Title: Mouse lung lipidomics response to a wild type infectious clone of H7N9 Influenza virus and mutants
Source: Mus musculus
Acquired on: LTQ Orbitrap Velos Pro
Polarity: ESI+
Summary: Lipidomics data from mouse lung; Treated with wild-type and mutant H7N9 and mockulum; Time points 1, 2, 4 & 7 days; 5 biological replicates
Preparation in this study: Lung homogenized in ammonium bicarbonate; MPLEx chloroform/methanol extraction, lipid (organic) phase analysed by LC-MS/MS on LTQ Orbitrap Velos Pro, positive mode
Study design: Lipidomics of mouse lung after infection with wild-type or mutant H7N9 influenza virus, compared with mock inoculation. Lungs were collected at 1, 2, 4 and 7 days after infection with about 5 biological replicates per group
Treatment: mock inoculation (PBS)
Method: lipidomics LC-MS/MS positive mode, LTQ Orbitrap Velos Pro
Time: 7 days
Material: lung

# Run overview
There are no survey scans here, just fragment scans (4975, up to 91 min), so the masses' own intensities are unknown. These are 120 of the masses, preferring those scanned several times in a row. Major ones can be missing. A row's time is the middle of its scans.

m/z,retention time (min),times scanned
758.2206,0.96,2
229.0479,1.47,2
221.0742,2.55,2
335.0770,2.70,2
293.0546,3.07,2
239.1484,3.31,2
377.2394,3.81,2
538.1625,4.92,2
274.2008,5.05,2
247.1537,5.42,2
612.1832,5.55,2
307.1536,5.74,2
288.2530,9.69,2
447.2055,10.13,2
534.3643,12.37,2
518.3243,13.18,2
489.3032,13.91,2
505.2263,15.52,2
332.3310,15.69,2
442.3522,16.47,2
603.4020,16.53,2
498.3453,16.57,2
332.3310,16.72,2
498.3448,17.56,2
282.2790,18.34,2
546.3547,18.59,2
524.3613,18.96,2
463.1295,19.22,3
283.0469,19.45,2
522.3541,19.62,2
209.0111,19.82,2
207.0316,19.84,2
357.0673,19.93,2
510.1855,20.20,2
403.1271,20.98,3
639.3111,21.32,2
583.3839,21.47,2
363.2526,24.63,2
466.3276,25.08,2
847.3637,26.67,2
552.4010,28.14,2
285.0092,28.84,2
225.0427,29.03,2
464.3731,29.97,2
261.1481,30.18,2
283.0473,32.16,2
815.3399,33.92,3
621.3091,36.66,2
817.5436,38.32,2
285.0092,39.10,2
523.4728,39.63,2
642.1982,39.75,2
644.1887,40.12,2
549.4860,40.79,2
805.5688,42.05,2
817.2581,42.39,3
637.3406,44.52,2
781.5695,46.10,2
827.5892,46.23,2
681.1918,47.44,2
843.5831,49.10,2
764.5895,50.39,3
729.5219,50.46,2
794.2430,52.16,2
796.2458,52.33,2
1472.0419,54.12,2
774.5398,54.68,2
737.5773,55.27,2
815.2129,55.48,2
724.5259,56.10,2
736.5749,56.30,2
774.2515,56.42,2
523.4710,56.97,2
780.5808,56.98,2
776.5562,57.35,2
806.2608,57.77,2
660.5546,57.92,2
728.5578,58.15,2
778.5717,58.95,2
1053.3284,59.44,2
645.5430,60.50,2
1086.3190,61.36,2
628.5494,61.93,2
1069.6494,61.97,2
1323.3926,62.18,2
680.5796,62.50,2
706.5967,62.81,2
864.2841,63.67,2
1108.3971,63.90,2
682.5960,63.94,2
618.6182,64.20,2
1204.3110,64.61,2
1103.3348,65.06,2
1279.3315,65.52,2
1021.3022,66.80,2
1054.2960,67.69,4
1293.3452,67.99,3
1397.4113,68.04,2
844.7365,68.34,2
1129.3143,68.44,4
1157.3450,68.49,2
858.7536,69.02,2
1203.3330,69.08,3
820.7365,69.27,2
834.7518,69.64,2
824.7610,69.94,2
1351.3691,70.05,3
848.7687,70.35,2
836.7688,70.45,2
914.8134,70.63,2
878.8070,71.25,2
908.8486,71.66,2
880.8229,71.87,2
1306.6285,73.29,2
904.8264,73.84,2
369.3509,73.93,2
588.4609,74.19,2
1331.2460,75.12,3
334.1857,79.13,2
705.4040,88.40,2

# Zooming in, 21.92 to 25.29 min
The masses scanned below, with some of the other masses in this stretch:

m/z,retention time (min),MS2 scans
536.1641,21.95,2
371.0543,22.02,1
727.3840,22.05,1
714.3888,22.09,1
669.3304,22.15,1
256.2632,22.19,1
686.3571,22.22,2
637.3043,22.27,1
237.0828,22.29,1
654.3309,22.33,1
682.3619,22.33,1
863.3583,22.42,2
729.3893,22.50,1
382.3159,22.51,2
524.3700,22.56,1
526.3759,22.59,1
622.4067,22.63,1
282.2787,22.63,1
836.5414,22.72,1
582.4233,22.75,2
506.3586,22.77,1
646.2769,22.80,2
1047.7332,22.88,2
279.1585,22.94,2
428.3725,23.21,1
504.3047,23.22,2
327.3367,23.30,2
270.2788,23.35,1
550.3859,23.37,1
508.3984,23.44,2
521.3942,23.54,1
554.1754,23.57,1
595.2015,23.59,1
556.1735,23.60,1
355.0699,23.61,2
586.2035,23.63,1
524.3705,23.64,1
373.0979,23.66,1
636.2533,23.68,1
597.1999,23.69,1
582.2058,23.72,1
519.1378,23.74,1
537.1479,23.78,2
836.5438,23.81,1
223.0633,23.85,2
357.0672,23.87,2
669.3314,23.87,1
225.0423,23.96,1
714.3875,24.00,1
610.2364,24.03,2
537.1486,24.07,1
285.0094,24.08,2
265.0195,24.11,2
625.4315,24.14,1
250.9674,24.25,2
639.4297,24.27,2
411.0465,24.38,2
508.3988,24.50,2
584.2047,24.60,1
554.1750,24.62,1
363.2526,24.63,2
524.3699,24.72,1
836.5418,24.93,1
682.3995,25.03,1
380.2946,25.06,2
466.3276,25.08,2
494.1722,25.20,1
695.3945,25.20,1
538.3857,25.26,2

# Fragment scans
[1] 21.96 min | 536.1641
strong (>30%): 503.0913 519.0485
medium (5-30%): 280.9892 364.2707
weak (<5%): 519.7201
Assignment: Reads as siloxane background ion. A better scan would help confirm this.

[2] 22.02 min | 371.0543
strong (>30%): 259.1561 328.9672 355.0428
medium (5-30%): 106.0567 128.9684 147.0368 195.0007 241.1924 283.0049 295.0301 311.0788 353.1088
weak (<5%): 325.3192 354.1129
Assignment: Reads as metal adduct ion. A better scan would help confirm this.

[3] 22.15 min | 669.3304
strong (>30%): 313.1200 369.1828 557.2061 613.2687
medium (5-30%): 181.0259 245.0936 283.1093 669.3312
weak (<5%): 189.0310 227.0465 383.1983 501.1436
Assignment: Ranked ion formulas (unconfirmed): C41H46N2NaO5+, score 0.10. Losses from the precursor: C4H8 to 613.2687.

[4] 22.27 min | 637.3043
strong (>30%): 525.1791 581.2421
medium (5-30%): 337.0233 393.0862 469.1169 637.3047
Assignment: Ranked ion formulas (unconfirmed): C27H50NaO15+, score 0.32. Losses from the precursor: C4H8 to 581.2421.

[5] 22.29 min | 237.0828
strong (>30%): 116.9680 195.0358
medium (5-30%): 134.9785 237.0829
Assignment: Reads as inorganic or metal-containing ion.

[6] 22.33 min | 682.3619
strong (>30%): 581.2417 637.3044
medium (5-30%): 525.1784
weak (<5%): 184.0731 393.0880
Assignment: Ranked ion formulas (unconfirmed): C35H56NO10S+, score 0.11. Losses from the precursor: C2H7N to 637.3044.

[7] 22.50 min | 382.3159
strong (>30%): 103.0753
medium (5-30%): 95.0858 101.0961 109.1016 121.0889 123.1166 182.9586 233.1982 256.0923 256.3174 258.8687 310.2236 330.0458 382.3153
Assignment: Small ions: 123.1166 C9H15+, 109.1016 C8H13+, 103.0753 C5H11O2+, 101.0961 C6H13O+, 95.0858 C7H11+.

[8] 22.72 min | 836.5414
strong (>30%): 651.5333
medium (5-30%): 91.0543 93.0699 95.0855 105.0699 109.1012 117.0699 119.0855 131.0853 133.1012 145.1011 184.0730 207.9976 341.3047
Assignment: Fragment formulas: 341.3047 C21H41O3+, 131.0853 C10H11+, 95.0855 C7H11+. PS 40:6, C46H78NO10P, [M+H]+; phosphatidylserine by its class-specific fragments.

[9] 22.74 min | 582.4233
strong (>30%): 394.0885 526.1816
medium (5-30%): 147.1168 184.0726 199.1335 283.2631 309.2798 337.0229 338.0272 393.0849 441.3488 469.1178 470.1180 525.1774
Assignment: Small ions: 147.1168 C11H15+.

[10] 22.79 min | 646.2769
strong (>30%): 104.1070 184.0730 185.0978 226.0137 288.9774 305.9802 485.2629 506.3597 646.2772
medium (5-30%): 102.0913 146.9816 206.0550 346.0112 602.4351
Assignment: Ranked ion formulas (unconfirmed): C28H50NNaO10PS+, score 0.14. Small ions: 104.1070 C5H14NO+, 102.0913 C5H12NO+. Often a marker: 104.1070 (choline); isomers are possible.

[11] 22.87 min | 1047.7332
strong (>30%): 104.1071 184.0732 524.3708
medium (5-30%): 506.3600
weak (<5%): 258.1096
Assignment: Peaks explained: 184.0732 C5H15NO4P+, 104.1071 C5H14NO+. Ion formula C52H109N2O14P2+; adduct and structure open. Class: Glycerophospholipids.

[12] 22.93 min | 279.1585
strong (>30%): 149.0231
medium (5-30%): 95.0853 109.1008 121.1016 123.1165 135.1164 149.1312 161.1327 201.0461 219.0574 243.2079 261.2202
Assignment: Assigned ions: 149.0231 C8H5O3+, 135.1164 C10H15+, 123.1165 C9H15+, 121.1016 C9H13+, 109.1008 C8H13+, 95.0853 C7H11+. Likely formula C16H22O4 ([M+H]+, ion C16H23O4+). Class: Benzene and substituted derivatives.

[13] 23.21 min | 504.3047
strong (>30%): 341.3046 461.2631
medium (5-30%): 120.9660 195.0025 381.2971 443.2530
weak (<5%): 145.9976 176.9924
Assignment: Peaks explained: 461.2631 C21H43NaO7P+, 443.2530 C21H41NaO6P+, 341.3046 C21H41O3+. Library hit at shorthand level: LPE 18:0 | C23H48NO7P | [M+Na]+. Compound class: lysophosphatidylethanolamine.

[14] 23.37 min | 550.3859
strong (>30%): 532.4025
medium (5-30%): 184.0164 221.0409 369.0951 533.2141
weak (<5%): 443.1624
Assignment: Ion formula C28H57NO7P+; adduct and structure open. A better scan would help confirm this. Much of the strong signal is not assigned to this ion.

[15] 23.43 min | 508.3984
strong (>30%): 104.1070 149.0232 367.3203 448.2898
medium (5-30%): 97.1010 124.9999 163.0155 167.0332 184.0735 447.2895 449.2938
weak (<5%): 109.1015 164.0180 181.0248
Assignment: Small ions: 104.1070 C5H14NO+, 97.1010 C7H13+. Often a marker: 104.1070 (choline); isomers are possible.

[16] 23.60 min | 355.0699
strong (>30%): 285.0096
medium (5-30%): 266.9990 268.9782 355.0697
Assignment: Reads as siloxane background ion.

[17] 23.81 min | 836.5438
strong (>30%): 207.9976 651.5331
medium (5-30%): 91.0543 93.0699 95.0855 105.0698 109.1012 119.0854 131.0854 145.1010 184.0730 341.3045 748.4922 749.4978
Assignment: Fragment formulas: 341.3045 C21H41O3+, 109.1012 C8H13+, 95.0855 C7H11+, 91.0543 C7H7+. [M+H]+ of PS 40:6, C46H78NO10P (rule-based lipid annotation).

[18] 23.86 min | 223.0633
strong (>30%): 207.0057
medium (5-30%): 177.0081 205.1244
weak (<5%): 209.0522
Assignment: Reads as siloxane background ion. A better scan would help confirm this.

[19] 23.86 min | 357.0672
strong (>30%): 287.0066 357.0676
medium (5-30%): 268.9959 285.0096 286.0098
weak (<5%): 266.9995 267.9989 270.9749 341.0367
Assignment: Ranked ion formulas (unconfirmed): C13H17N4O4S2+, score 0.14.

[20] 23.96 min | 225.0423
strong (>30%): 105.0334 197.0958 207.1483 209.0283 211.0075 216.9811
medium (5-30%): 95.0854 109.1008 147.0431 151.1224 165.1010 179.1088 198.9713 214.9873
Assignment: No annotation.

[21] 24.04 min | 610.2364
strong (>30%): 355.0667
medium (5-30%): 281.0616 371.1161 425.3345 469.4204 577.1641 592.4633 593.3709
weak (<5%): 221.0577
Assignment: Reads as siloxane background ion. A better scan would help confirm this.

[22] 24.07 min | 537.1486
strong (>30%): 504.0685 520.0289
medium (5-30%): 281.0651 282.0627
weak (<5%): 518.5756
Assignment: Reads as siloxane background ion. A better scan would help confirm this.

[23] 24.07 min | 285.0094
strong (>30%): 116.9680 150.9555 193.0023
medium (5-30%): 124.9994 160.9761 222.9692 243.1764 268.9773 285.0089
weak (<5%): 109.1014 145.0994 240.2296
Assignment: Reads as inorganic or metal-containing ion.

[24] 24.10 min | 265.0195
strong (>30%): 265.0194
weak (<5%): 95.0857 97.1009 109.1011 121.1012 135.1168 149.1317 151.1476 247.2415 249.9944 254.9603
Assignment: No annotation.

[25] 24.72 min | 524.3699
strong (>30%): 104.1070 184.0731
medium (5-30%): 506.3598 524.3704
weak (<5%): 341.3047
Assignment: Fragments: 506.3598 C26H53NO6P+, 184.0731 C5H15NO4P+, 104.1070 C5H14NO+. lysophosphatidylcholine; LPC 18:0; C26H54NO7P; [M+H]+. The spectrum gives chain length, not branching or attachment site.

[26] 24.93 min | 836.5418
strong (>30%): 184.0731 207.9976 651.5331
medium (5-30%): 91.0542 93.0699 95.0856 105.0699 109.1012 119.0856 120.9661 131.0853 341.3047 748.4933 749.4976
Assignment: Assigned product ions: 341.3047 C21H41O3+, 95.0856 C7H11+, 91.0542 C7H7+. [M+H]+ of PS 40:6, C46H78NO10P (rule-based lipid annotation).

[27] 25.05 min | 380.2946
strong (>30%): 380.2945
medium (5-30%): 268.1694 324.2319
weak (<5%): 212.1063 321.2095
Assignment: Fragment formulas: 324.2319 C22H30NO+, 268.1694 C18H22NO+, 212.1063 C14H14NO+. Likely formula C26H37NO ([M+H]+, ion C26H38NO+).
Chance of each structure for C26H37NO [M+H]+:
- 2-phenyl-N-(2,4,6-tritert-butylphenyl)acetamide, CC(C)(C)c1cc(C(C)(C)C)c(NC(=O)Cc2ccccc2)c(C(C)(C)C)c1, p=22%
- Cc1ccc(C(=O)Nc2c(C(C)(C)C)cc(C(C)(C)C)cc2C(C)(C)C)cc1 (in silico), p=4%
- something else, p=74%

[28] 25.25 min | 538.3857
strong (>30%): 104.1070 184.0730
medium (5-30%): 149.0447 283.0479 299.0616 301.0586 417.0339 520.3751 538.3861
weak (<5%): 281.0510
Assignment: Fragment formulas: 520.3751 C27H55NO6P+, 184.0730 C5H15NO4P+, 104.1070 C5H14NO+. Level 3: LPC 19:0 | C27H56NO7P | [M+H]+.

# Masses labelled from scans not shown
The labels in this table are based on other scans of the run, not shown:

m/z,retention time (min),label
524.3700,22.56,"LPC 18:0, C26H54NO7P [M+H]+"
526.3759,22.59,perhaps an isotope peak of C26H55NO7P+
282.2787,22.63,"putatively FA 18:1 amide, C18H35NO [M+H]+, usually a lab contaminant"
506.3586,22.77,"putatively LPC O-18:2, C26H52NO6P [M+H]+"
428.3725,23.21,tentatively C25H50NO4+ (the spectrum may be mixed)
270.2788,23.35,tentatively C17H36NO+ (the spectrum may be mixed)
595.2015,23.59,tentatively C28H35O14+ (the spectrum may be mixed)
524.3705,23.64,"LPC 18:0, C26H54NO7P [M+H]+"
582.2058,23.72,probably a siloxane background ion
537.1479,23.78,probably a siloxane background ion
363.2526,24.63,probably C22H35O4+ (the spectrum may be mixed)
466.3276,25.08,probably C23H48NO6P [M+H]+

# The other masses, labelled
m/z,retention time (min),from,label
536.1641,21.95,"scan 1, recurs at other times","probably a siloxane background ion (perhaps background, or a peak's tail)"
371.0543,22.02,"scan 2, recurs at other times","probably a metal adduct ion (perhaps background, or a peak's tail)"
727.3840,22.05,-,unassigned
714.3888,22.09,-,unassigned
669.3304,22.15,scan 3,unassigned
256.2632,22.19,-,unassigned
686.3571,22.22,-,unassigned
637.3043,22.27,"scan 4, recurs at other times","unassigned (perhaps background, or a peak's tail)"
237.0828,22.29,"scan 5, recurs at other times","probably an inorganic or metal-containing ion (perhaps background, or a peak's tail)"
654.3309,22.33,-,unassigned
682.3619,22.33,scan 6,unassigned
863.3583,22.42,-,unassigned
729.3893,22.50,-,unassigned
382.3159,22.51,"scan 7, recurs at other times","unassigned (perhaps background, or a peak's tail)"
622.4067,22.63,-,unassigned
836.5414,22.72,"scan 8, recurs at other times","PS 40:6, C46H78NO10P [M+H]+ (perhaps background, or a peak's tail)"
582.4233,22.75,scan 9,unassigned
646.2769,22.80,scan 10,unassigned
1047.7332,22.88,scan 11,C52H109N2O14P2+
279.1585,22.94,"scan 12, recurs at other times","probably C16H22O4 [M+H]+ (perhaps background, or a peak's tail)"
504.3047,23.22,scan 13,"putatively LPE 18:0, C23H48NO7P [M+Na]+"
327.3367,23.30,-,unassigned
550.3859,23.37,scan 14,probably C28H57NO7P+ (the spectrum may be mixed)
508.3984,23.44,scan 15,unassigned
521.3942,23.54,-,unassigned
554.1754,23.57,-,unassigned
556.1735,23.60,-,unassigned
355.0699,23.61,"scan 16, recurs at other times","probably a siloxane background ion (perhaps background, or a peak's tail)"
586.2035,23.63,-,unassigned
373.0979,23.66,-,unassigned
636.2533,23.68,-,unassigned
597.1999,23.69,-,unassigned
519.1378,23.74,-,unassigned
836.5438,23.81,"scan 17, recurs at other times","PS 40:6, C46H78NO10P [M+H]+ (perhaps background, or a peak's tail)"
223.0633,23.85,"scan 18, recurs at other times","probably a siloxane background ion (perhaps background, or a peak's tail)"
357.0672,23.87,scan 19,unassigned
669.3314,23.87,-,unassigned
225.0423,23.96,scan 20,unassigned
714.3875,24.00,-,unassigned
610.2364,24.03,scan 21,probably a siloxane background ion
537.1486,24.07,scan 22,probably a siloxane background ion
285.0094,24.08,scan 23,probably an inorganic or metal-containing ion
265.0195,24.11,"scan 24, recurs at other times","unassigned (perhaps background, or a peak's tail)"
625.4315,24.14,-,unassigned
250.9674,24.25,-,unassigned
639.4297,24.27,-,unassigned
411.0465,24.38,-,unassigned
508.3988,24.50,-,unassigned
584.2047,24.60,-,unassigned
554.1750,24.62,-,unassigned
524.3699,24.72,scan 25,"LPC 18:0, C26H54NO7P [M+H]+"
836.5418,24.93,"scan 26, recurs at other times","PS 40:6, C46H78NO10P [M+H]+ (perhaps background, or a peak's tail)"
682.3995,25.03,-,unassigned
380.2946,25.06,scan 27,probably C26H37NO [M+H]+
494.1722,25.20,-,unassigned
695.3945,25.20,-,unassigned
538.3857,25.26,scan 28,"LPC 19:0, C27H56NO7P [M+H]+"